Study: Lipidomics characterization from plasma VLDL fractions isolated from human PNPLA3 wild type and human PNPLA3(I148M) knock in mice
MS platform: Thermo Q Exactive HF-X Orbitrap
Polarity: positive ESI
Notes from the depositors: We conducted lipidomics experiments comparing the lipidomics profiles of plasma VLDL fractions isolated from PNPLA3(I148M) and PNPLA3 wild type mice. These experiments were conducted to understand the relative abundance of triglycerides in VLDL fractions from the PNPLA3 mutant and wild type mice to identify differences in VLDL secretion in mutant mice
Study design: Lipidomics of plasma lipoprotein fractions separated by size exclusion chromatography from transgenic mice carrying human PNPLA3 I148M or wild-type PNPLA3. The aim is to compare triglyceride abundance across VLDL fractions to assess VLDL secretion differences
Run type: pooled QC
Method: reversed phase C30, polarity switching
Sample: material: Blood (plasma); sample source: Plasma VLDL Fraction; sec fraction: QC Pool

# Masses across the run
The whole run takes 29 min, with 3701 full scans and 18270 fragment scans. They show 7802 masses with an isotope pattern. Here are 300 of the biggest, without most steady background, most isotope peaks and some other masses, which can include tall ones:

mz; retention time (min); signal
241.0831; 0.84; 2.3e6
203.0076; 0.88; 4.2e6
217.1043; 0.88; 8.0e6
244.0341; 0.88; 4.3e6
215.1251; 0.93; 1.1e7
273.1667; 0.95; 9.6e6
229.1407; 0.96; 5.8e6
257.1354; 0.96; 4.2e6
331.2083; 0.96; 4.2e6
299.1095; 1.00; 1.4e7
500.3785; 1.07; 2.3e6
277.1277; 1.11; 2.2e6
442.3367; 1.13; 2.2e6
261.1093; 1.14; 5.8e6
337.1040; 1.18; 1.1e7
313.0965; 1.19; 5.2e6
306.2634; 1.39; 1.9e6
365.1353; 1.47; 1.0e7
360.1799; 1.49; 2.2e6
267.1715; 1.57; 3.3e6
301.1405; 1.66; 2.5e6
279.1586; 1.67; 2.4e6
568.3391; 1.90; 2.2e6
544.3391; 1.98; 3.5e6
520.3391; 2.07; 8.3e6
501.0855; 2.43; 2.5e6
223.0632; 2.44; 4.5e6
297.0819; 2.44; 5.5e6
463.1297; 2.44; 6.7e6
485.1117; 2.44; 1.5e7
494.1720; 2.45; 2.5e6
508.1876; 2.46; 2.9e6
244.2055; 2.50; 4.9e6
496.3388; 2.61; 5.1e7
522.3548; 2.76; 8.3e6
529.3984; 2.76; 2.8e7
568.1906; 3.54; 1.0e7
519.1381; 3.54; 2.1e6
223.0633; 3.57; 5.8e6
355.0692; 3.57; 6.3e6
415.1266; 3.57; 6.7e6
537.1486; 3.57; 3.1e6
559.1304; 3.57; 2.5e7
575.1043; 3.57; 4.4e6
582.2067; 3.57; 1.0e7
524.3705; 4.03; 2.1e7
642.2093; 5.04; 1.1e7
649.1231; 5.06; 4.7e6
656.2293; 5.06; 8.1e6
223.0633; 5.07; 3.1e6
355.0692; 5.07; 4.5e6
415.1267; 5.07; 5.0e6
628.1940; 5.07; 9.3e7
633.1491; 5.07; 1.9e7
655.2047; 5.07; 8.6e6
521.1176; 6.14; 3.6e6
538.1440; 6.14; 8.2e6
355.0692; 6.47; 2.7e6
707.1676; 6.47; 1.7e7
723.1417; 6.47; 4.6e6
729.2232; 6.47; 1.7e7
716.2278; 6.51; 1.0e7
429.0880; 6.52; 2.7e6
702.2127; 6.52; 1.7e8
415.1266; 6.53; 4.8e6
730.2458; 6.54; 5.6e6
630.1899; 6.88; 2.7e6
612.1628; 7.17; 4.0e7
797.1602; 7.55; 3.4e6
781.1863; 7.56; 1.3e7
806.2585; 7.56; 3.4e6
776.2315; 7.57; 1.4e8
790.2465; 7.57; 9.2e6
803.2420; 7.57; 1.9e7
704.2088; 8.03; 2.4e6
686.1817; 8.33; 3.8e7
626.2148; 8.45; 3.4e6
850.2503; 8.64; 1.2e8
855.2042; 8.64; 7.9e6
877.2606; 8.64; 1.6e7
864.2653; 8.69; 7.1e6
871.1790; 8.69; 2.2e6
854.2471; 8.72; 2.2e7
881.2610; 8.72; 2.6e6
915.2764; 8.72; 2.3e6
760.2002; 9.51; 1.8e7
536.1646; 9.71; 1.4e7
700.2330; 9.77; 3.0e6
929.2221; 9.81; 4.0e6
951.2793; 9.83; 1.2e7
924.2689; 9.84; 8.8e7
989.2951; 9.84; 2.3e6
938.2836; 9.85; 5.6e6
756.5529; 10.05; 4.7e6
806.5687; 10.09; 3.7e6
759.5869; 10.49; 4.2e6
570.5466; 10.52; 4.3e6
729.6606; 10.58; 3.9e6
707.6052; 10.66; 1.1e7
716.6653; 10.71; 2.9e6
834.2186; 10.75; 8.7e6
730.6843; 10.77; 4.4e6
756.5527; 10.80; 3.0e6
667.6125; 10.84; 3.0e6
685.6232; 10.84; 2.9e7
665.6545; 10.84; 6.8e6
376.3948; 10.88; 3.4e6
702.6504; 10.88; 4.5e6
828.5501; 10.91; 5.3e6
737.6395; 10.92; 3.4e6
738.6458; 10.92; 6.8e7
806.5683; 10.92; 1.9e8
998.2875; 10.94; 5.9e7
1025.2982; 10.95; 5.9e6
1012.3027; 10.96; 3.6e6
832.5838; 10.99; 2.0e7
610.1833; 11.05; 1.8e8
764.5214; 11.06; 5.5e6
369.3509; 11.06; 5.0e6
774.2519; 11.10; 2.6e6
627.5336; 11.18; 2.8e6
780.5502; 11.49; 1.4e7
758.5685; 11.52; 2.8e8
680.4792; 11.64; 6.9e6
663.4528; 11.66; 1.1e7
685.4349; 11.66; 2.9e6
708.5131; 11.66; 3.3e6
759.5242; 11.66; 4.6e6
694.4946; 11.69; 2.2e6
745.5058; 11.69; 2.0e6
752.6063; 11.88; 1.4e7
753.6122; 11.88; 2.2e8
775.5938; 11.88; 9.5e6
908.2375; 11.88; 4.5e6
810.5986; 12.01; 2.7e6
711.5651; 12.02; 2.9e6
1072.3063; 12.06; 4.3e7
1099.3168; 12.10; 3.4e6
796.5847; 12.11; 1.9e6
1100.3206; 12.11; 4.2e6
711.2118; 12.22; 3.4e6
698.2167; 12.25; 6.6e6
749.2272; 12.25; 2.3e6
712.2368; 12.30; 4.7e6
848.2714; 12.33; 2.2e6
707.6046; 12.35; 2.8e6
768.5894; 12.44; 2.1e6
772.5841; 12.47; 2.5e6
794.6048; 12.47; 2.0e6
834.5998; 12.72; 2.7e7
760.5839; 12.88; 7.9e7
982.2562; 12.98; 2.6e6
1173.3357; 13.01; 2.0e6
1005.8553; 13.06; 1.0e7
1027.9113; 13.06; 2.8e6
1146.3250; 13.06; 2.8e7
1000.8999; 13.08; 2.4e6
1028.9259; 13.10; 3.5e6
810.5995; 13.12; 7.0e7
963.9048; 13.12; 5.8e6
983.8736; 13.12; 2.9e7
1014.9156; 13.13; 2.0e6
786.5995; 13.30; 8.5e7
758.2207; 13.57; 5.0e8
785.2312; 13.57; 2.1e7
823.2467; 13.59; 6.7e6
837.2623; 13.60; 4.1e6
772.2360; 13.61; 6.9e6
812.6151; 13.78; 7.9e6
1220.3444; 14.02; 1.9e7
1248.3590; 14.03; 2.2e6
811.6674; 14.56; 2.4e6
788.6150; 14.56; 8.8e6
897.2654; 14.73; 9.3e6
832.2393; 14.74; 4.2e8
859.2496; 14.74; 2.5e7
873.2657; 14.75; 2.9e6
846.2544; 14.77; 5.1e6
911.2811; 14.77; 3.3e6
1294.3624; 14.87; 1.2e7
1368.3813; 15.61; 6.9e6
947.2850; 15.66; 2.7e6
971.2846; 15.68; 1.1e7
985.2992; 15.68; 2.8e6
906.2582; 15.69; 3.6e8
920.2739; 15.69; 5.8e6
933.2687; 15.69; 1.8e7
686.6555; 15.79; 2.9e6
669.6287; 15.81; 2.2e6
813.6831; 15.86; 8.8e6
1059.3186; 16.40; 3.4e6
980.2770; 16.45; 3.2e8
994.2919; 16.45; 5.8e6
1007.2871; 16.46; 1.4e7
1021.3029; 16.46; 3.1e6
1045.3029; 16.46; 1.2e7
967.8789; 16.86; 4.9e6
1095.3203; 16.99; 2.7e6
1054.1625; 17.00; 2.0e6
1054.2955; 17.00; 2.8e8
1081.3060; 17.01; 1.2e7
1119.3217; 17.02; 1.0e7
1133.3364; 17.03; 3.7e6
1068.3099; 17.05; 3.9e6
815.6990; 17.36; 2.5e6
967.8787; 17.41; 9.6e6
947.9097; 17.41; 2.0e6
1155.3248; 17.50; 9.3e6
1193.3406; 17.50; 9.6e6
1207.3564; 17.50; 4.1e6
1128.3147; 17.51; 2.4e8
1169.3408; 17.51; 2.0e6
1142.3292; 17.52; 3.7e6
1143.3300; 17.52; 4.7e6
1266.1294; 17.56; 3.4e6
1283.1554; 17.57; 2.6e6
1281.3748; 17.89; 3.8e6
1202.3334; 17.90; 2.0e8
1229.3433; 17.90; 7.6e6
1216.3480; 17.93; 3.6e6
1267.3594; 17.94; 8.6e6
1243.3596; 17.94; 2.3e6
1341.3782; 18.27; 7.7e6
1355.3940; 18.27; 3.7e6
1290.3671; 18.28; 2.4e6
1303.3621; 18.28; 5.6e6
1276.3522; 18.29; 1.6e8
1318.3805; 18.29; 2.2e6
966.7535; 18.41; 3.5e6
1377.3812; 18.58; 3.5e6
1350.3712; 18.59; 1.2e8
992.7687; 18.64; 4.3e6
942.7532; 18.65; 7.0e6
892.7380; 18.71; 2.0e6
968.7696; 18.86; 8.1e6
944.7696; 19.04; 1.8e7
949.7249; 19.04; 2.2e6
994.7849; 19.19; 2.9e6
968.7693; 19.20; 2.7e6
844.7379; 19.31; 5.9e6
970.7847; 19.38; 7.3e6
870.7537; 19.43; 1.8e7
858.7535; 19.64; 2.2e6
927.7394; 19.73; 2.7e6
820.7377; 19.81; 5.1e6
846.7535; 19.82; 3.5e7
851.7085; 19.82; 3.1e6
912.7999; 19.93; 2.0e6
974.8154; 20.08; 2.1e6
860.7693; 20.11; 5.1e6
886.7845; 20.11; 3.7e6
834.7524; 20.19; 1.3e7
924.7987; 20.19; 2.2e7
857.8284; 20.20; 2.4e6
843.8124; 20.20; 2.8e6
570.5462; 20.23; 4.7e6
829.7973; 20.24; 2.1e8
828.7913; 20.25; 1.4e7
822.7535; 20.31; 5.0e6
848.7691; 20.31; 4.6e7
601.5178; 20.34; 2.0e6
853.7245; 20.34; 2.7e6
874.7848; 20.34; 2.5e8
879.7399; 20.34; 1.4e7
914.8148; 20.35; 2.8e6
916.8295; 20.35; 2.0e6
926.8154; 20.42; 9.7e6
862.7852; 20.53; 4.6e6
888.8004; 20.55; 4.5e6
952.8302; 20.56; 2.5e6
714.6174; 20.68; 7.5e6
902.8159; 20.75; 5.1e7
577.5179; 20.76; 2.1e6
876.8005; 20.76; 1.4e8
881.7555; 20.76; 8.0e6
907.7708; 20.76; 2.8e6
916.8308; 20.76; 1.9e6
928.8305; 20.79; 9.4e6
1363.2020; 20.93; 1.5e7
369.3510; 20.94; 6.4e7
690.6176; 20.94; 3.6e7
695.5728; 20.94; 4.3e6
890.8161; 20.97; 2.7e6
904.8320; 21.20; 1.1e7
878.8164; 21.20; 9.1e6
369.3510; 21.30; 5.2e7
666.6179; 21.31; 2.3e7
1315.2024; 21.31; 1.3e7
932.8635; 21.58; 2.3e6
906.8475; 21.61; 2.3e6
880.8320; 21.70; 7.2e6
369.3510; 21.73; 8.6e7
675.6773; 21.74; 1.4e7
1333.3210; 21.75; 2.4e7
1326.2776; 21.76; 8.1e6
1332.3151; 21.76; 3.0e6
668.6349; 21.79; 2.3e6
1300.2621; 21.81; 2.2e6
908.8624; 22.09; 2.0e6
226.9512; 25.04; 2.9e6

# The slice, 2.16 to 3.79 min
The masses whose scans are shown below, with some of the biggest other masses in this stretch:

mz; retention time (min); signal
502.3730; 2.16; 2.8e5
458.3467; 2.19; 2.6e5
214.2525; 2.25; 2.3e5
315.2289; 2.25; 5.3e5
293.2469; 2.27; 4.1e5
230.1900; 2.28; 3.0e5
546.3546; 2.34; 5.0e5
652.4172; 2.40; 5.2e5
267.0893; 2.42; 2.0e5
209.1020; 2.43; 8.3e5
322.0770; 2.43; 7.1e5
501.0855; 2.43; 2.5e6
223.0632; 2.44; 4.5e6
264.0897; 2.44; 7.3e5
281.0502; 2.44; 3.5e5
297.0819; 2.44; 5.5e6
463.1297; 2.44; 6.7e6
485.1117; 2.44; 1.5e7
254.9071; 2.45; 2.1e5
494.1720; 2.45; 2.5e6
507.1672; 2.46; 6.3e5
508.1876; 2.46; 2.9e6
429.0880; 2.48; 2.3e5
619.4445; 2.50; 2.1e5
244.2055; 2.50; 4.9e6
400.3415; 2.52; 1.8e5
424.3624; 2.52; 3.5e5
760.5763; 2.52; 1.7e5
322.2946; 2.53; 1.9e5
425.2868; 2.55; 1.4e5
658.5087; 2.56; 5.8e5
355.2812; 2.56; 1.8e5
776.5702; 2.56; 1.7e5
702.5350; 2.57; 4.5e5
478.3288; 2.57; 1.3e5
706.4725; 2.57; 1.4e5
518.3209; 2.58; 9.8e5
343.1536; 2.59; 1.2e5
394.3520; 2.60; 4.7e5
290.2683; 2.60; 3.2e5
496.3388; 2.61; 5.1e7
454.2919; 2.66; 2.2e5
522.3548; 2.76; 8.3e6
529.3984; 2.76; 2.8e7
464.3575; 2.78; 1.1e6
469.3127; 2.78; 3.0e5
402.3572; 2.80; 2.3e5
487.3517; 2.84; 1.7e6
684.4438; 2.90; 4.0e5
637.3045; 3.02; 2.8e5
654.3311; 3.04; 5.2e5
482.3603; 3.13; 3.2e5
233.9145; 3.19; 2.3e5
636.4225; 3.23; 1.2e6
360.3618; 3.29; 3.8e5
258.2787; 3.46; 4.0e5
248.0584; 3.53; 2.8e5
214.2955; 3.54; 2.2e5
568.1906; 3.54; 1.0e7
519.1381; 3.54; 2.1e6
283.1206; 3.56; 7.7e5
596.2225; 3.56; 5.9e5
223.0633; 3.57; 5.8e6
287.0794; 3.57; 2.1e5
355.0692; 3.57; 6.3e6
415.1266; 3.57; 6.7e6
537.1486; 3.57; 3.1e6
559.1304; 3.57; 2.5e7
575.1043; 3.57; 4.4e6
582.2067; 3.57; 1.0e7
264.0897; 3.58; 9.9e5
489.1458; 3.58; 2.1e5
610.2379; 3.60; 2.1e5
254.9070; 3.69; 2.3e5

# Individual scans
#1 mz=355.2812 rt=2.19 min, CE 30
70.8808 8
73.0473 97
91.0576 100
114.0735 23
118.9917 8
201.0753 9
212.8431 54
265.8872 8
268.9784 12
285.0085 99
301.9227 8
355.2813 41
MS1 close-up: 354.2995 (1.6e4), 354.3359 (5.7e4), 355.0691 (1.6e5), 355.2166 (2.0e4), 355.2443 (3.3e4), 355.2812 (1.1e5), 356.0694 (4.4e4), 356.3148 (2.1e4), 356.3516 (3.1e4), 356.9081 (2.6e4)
Reads as siloxane background ion. Confidence 0.95. The spectrum may be mixed.

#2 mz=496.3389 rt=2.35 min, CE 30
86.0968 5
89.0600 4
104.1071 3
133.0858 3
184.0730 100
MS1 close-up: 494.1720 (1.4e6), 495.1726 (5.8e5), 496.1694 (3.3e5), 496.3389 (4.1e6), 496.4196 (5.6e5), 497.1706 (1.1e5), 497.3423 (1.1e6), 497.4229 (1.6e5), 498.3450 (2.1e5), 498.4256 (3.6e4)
Fragments are those of a lysophosphatidylcholine. Mass fits LPC 16:0, C24H50NO7P, as [M+H]+.
Peak assignments: 86.0968 C5H12N+ | 184.0730 C5H15NO4P+

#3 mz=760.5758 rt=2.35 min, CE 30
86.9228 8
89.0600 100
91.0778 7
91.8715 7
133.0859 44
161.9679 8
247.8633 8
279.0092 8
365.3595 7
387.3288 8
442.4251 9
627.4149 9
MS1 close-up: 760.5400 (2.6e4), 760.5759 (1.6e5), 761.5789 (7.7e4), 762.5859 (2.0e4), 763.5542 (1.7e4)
[M+NH4]+ of C38H78O13; a weak lead is CCCCCCCCCCCCCCOCCOCCOCCOCCOCCOCCOCCOCCOCCOCCOCCOCCO or something close to it. Confidence 0.58. Likely class: Organooxygen compounds. This scan alone may not settle the call.
Peak assignments: 89.0600 C4H9O2+ | 133.0859 C6H13O3+ | 161.9679 C3NO7+

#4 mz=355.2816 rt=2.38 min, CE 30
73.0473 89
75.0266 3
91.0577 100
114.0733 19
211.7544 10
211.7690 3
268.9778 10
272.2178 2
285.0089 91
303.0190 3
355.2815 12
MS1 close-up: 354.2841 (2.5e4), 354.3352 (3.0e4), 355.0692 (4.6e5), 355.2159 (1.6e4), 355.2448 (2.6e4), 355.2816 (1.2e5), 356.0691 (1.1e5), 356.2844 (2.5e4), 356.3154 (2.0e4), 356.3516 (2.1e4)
Reads as siloxane background ion. Confidence 0.95. The spectrum may be mixed.

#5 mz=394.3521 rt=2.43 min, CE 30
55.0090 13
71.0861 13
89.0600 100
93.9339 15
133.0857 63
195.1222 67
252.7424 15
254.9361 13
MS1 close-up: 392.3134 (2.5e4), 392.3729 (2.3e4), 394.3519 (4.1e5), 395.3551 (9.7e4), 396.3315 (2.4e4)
Likely formula C21H44O5 ([M+NH4]+, ion C21H48NO5+). Confidence 0.94. Likely class: Organooxygen compounds.
Peak assignments: 71.0861 C5H11+ | 195.1222 C8H19O5+
Structure candidates for C21H44O5 [M+NH4]+, most likely first: 2-[2-[2-(2-tridecoxyethoxy)ethoxy]ethoxy]ethanol, CCCCCCCCCCCCCOCCOCCOCCOCCO (0.09) | 2-[2-[2-(2-tridecan-7-yloxyethoxy)ethoxy]ethoxy]ethanol, CCCCCCC(CCCCCC)OCCOCCOCCOCCO (0.06) | CCCCCCCCCCCC(C)OCCOCCOCCOCCO (in silico) (0.04) | something else (0.81)

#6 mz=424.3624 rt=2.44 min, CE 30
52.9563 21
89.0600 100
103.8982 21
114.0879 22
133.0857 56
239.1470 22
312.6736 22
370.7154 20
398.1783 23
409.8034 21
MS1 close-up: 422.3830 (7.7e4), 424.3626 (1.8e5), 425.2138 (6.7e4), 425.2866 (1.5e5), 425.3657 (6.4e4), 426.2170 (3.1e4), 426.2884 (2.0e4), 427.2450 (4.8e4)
Best ion formula, uncertain: C22H50NO6+. This spectrum alone may not be enough to confirm it.

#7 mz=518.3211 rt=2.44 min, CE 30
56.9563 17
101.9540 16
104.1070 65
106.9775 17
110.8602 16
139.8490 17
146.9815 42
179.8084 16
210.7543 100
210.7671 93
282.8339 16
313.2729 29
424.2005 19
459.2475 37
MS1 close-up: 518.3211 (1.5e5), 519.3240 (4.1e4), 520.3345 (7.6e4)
Comes out with scan 2, and together they fit one molecule, C24H50NO7P, as [M+H]+ there and [M+Na]+ here. The ion is then C24H50NNaO7P+.

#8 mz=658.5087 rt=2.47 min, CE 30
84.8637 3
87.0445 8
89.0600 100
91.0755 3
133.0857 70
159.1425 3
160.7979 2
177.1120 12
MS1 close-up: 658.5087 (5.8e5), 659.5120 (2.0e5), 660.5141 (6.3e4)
Likely formula C33H68O11 ([M+NH4]+, ion C33H72NO11+). Confidence 0.78. Likely class: Organooxygen compounds.
Peak assignments: 87.0445 C4H7O2+ | 89.0600 C4H9O2+ | 133.0857 C6H13O3+ | 177.1120 C8H17O4+
Structure candidates for C33H68O11 [M+NH4]+, most likely first: C13-Alcohol-10-ethoxylate, CCCCCCCCCCCCCOCCOCCOCCOCCOCCOCCOCCOCCOCCOCCO (0.15) | CCCCCCCCCCCC(C)OCCOCCOCCOCCOCCOCCOCCOCCOCCOCCO (0.15) | CC(C)CCCCCCCCCCOCCOCCOCCOCCOCCOCCOCCOCCOCCOCCO (0.05) | something else (0.65)

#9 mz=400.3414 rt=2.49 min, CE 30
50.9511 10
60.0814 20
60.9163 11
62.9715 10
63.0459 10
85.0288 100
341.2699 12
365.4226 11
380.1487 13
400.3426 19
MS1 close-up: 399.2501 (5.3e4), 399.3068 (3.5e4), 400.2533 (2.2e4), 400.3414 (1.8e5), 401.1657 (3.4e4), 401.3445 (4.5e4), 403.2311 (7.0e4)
[M+H]+ of CAR 16:0, C23H45NO4 (rule-based lipid annotation). The spectrum gives chain length, not branching or attachment site.
Peak assignments: 60.0814 C3H10N+ | 85.0288 C4H5O2+ | 341.2699 C20H37O4+ | 400.3426 C23H46NO4+ (precursor)

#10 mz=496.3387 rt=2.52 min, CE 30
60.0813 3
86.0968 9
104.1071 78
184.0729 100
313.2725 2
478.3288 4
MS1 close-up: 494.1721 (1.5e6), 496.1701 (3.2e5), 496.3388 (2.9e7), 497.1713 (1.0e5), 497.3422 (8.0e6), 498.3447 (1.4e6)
lysophosphatidylcholine; LPC 16:0; C24H50NO7P; [M+H]+.
Peak assignments: 86.0968 C5H12N+ | 104.1071 C5H14NO+ | 184.0729 C5H15NO4P+

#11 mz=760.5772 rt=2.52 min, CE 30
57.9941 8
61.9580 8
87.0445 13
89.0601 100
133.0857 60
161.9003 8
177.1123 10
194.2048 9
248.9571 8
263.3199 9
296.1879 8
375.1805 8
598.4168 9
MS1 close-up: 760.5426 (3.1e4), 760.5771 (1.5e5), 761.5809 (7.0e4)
Likely formula C38H78O13 ([M+NH4]+, ion C38H82NO13+). Confidence 0.78. Likely class: Organooxygen compounds.
Peak assignments: 87.0445 C4H7O2+ | 89.0601 C4H9O2+ | 133.0857 C6H13O3+ | 177.1123 C8H17O4+
Structure candidates for C38H78O13 [M+NH4]+, most likely first: CCCCCCCCCCCCCCOCCOCCOCCOCCOCCOCCOCCOCCOCCOCCOCCOCCO (0.37) | something else (0.63)

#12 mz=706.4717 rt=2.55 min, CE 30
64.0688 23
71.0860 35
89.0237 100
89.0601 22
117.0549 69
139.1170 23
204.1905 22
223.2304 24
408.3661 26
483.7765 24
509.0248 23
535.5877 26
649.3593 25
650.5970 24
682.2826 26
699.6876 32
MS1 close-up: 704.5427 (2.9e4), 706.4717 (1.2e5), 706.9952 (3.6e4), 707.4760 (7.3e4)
By mass alone: 117.0549 C5H9O3+, 89.0601 C4H9O2+, 89.0237 C3H5O3+, 71.0860 C5H11+. Possible markers: 89.0601 (polyethylene glycol unit). Candidate ion formulas, none certain: C36H68NO12+ 0.14.

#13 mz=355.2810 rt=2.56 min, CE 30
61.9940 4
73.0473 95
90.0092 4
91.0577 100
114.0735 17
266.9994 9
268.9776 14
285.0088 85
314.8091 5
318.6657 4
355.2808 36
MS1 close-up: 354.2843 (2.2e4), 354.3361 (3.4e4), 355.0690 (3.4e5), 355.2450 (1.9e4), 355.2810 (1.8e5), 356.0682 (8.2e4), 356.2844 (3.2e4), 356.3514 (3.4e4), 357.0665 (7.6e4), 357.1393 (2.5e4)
Reads as siloxane background ion. Confidence 0.95. The spectrum may be mixed.

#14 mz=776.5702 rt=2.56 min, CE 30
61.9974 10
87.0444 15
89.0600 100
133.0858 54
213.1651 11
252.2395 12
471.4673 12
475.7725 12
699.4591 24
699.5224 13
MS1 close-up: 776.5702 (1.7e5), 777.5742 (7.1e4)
Best ion formula, uncertain: C38H82NO14+. Confidence 0.59.
Peak assignments: 87.0444 C4H7O2+ | 89.0600 C4H9O2+ | 133.0858 C6H13O3+
Structure candidates for C38H78O14 [M+NH4]+, most likely first: CCCCCCCCCCCCOCCOCCOCCOCCOCCOCCOCCOCCOCCOCCOCCOCCOCCO (0.27) | something else (0.73)

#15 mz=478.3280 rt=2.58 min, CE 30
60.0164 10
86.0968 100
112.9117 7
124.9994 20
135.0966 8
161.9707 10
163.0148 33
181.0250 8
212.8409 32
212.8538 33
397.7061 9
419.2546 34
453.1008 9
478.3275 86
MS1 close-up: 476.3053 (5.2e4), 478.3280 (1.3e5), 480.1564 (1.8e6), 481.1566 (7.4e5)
[M+H-H2O]+ of LPC 16:0, C24H50NO7P. Confidence 0.95.
Peak assignments: 86.0968 C5H12N+ | 124.9994 C2H6O4P+ | 163.0148 C5H8O4P+ | 478.3275 C24H49NO6P+ (precursor)

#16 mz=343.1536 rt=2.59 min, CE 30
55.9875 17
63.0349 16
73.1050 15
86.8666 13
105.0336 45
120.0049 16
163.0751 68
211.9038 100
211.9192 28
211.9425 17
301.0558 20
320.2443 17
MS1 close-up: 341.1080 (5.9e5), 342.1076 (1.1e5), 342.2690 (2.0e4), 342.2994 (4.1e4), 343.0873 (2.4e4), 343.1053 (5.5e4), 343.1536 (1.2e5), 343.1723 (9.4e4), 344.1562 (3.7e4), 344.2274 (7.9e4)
Best ion formula, uncertain: C20H23O5+. Some main peaks are unassigned, so the spectrum may be mixed. The spectrum may be mixed.

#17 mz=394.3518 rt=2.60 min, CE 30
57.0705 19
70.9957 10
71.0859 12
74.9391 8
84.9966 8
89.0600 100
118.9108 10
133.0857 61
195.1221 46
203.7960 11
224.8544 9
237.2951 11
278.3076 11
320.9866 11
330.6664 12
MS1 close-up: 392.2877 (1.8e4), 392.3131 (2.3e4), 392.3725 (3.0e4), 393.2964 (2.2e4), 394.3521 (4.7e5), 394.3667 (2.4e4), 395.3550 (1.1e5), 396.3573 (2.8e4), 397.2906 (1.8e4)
Likely formula C21H44O5 ([M+NH4]+, ion C21H48NO5+). Confidence 0.91. Likely class: Organooxygen compounds.
Peak assignments: 57.0705 C4H9+ | 71.0859 C5H11+ | 195.1221 C8H19O5+
Structure candidates for C21H44O5 [M+NH4]+, most likely first: 2-[2-[2-(2-tridecoxyethoxy)ethoxy]ethoxy]ethanol, CCCCCCCCCCCCCOCCOCCOCCOCCO (0.16) | CCCCCCCCCCCC(C)OCCOCCOCCOCCO (in silico) (0.03) | something else (0.81)

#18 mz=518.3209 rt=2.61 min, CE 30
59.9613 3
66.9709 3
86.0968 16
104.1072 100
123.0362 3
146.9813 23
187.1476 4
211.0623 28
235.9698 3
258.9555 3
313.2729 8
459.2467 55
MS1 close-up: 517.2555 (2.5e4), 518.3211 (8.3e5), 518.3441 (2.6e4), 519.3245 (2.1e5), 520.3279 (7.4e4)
This mass peaks at the same time as that of scan 2, and the two masses fit one molecule, C24H50NO7P, as [M+H]+ there and [M+Na]+ here. Lipid LPC 16:0 (C24H50NO7P, [M+Na]+), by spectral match. Class: lysophosphatidylcholine.
Peak assignments: 86.0968 C5H12N+ | 104.1072 C5H14NO+ | 146.9813 C2H5NaO4P+

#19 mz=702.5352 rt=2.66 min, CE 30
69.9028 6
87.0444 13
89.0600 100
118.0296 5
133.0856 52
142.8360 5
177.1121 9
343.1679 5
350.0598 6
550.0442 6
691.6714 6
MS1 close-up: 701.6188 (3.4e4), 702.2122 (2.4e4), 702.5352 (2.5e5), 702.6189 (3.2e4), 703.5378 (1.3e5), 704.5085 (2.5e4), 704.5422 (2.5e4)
Best ion formula, uncertain: C35H76NO12+. Confidence 0.58.
Peak assignments: 87.0444 C4H7O2+ | 89.0600 C4H9O2+ | 133.0856 C6H13O3+ | 177.1121 C8H17O4+
Structure candidates for C35H72O12 [M+NH4]+, most likely first: CCCCCCCCCCCCCOCCOCCOCCOCCOCCOCCOCCOCCOCCOCCOCCO (0.23) | something else (0.77)

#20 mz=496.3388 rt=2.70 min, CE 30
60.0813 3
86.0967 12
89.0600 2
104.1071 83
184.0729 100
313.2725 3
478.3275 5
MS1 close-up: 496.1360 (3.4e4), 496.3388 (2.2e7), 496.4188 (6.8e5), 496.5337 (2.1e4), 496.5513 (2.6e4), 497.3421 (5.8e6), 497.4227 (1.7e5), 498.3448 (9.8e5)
LPC 16:0, C24H50NO7P, [M+H]+; lysophosphatidylcholine by its class-specific fragments.
Peak assignments: 86.0967 C5H12N+ | 104.1071 C5H14NO+ | 184.0729 C5H15NO4P+

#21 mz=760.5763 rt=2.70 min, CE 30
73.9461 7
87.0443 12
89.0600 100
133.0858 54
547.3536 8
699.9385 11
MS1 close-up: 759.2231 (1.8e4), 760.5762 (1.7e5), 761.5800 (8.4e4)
[M+NH4]+ of C38H78O13; a weak lead is CCCCCCCCCCCCCCOCCOCCOCCOCCOCCOCCOCCOCCOCCOCCOCCOCCO or something close to it. Confidence 0.50. Likely class: Organooxygen compounds.
Peak assignments: 87.0443 C4H7O2+ | 89.0600 C4H9O2+ | 133.0858 C6H13O3+
Structure candidates for C38H78O13 [M+NH4]+, most likely first: CCCCCCCCCCCCCCOCCOCCOCCOCCOCCOCCOCCOCCOCCOCCOCCOCCO (0.37) | something else (0.63)

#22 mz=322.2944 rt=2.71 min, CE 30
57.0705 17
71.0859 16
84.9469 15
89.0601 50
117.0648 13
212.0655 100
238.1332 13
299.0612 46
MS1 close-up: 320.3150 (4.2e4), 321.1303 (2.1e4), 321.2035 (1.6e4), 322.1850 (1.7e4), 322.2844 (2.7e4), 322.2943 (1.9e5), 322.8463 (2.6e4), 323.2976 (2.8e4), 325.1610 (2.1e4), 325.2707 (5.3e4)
Best ion formula, uncertain: C17H40NO4+. Another ion of the same compound would help confirm this. Some main peaks are unassigned, so the spectrum may be mixed.

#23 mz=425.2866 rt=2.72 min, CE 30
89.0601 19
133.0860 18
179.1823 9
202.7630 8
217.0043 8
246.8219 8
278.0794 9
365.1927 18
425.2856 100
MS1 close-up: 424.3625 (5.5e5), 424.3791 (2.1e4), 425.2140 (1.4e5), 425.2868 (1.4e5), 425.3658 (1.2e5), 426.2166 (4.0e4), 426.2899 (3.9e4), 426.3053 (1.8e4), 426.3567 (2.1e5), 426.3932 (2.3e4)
[M+Na]+ of C22H42O6; a weak lead is Span 40, CCCCCCCCCCCCCCCC(=O)OCC(O)C1OCC(O)C1O or something close to it. The spectrum may be mixed.

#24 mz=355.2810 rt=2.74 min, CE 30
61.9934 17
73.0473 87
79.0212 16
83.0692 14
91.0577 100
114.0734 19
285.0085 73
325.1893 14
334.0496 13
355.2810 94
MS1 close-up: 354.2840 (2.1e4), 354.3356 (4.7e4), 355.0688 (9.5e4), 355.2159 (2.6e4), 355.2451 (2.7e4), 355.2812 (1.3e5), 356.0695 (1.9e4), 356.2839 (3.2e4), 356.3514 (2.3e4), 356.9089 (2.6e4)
Reads as siloxane background ion. Confidence 0.95. The spectrum may be mixed.

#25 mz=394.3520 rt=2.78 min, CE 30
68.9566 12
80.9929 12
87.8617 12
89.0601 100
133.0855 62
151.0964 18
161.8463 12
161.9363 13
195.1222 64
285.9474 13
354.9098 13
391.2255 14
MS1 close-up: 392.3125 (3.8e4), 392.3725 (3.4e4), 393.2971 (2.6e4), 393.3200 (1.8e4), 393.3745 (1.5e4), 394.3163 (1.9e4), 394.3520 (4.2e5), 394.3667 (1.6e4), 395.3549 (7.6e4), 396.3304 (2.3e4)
Likely formula C21H44O5 ([M+NH4]+, ion C21H48NO5+). Confidence 0.92. Likely class: Organooxygen compounds.
Peak assignments: 151.0964 C6H15O4+ | 195.1222 C8H19O5+
Structure candidates for C21H44O5 [M+NH4]+, most likely first: 2-[2-[2-(2-tridecoxyethoxy)ethoxy]ethoxy]ethanol, CCCCCCCCCCCCCOCCOCCOCCOCCO (0.16) | CCCCCCCCCCCC(C)OCCOCCOCCOCCO (in silico) (0.03) | something else (0.81)

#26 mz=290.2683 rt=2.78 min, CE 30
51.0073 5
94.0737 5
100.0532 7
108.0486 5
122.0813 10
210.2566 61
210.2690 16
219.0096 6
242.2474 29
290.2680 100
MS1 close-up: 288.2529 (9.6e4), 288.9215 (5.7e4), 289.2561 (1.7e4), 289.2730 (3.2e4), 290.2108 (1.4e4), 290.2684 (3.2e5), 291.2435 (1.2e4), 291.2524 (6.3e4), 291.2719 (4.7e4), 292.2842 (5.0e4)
Best ion formula, uncertain: C16H36NO3+. This scan alone may not settle the call.

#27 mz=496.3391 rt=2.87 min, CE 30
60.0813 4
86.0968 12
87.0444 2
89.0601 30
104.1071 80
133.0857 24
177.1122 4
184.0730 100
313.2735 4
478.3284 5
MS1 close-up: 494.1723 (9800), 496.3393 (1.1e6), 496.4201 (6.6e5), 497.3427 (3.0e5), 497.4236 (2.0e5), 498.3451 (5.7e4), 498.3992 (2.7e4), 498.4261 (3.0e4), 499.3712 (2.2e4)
Lipid: LPC 16:0 (C24H50NO7P, [M+H]+).
Peak assignments: 86.0968 C5H12N+ | 104.1071 C5H14NO+ | 184.0730 C5H15NO4P+ | 313.2735 C19H37O3+ | 478.3284 C24H49NO6P+

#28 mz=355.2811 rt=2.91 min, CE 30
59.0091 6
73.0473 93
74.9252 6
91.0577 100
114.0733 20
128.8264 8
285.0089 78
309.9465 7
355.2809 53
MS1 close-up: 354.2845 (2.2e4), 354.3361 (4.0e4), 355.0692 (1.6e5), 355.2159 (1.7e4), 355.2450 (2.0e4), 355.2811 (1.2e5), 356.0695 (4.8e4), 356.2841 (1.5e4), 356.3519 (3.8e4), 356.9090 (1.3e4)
Reads as siloxane background ion. Confidence 0.95. The spectrum may be mixed.

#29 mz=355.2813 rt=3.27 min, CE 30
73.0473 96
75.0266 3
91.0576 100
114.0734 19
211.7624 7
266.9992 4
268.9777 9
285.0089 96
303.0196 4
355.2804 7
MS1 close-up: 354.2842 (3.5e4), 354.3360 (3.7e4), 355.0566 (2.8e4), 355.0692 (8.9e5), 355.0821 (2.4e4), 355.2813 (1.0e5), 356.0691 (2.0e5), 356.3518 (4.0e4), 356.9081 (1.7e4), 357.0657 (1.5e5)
Reads as siloxane background ion. Confidence 0.95. The spectrum may be mixed.

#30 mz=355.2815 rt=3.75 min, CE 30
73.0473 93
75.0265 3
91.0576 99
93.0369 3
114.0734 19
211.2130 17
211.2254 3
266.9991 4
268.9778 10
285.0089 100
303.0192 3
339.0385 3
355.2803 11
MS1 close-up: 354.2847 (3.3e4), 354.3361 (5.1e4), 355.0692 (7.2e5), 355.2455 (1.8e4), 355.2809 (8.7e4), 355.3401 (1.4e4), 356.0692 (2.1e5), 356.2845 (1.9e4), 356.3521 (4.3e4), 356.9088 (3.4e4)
Reads as siloxane background ion. Confidence 0.95. The spectrum may be mixed.

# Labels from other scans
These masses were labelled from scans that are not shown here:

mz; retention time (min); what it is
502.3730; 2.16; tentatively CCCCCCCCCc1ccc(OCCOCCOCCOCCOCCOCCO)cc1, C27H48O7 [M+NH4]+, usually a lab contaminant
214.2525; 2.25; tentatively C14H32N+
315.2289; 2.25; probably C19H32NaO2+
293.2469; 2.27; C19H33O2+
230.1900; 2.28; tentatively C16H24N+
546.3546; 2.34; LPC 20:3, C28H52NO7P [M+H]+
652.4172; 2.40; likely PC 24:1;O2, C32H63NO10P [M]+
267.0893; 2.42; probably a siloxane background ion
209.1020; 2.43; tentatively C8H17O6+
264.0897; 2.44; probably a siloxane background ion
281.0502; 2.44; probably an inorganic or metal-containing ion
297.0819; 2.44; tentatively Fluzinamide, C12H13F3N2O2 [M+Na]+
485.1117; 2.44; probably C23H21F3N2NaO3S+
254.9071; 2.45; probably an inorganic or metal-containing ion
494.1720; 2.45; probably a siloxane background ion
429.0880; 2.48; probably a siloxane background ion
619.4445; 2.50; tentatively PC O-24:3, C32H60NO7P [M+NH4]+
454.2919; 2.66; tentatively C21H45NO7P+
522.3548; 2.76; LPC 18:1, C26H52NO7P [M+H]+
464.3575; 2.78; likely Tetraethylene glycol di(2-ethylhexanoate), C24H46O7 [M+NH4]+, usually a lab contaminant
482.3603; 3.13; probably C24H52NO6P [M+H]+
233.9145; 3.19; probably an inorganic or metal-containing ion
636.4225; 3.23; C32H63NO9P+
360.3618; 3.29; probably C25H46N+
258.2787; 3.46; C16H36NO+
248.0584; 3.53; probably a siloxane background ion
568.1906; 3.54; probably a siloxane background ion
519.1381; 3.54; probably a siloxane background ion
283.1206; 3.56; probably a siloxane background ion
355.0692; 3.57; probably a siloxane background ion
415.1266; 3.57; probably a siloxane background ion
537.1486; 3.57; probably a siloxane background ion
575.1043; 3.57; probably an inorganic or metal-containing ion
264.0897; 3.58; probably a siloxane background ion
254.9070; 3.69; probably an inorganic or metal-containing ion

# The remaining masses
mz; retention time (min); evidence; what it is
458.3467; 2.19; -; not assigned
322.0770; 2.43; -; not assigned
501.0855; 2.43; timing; probably [M+K]+ of the molecule that gives 485.1117 (C23H21F3N2O3S)
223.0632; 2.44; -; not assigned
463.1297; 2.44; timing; probably [M+H]+ of the molecule that gives 485.1117 (C23H21F3N2O3S)
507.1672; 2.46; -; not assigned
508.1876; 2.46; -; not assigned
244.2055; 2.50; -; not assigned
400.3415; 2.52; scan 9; CAR 16:0, C23H45NO4 [M+H]+
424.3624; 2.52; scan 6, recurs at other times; tentatively C22H50NO6+ (perhaps background, or a peak's tail)
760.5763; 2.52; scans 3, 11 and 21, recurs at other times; tentatively CCCCCCCCCCCCCCOCCOCCOCCOCCOCCOCCOCCOCCOCCOCCOCCOCCO or an isomer, C38H78O13 [M+NH4]+, usually a lab contaminant (perhaps background, or a peak's tail)
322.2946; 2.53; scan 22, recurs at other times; tentatively C17H40NO4+ (the spectrum may be mixed) (perhaps background, or a peak's tail)
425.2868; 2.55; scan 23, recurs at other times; tentatively Span 40 or an isomer, C22H42O6 [M+Na]+ (the spectrum may be mixed), usually a lab contaminant (perhaps background, or a peak's tail)
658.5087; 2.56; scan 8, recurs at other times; probably C33H68O11 [M+NH4]+ (perhaps background, or a peak's tail)
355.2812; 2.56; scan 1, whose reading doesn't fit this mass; not assigned
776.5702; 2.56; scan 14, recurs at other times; tentatively C38H82NO14+ (perhaps background, or a peak's tail)
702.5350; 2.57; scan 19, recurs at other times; tentatively C35H76NO12+ (perhaps background, or a peak's tail)
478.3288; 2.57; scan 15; LPC 16:0, C24H50NO7P [M+H-H2O]+
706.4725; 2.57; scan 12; not assigned
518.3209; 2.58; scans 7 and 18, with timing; probably [M+Na]+ of the molecule that gives 496.3388 (LPC 16:0)
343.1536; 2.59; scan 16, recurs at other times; tentatively C20H23O5+ (the spectrum may be mixed) (perhaps background, or a peak's tail)
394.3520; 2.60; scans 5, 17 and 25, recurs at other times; probably C21H44O5 [M+NH4]+ (perhaps background, or a peak's tail)
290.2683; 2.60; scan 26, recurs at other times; tentatively C16H36NO3+ (perhaps background, or a peak's tail)
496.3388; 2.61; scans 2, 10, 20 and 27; LPC 16:0, C24H50NO7P [M+H]+
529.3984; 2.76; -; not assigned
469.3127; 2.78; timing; probably [M+Na]+ of the molecule that gives 464.3575 (likely Tetraethylene glycol di(2-ethylhexanoate)), usually a lab contaminant
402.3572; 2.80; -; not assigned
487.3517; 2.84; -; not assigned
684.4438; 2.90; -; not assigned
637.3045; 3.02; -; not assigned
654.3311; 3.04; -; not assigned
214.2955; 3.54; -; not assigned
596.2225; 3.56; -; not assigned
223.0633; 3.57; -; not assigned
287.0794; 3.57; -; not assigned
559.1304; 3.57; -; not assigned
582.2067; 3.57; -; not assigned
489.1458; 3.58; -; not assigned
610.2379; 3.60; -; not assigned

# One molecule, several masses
- At 2.44 min, 3 masses probably come from one molecule, C23H21F3N2O3S: 485.1117 [M+Na]+, 463.1297 [M+H]+ and 501.0855 [M+K]+.
- At 2.61 min, 2 masses probably come from one molecule, LPC 16:0 (C24H50NO7P): 496.3388 [M+H]+ and 518.3209 [M+Na]+.
- At 2.78 min, 2 masses probably come from one molecule, likely Tetraethylene glycol di(2-ethylhexanoate) (C24H46O7), usually a lab contaminant: 464.3575 [M+NH4]+ and 469.3127 [M+Na]+.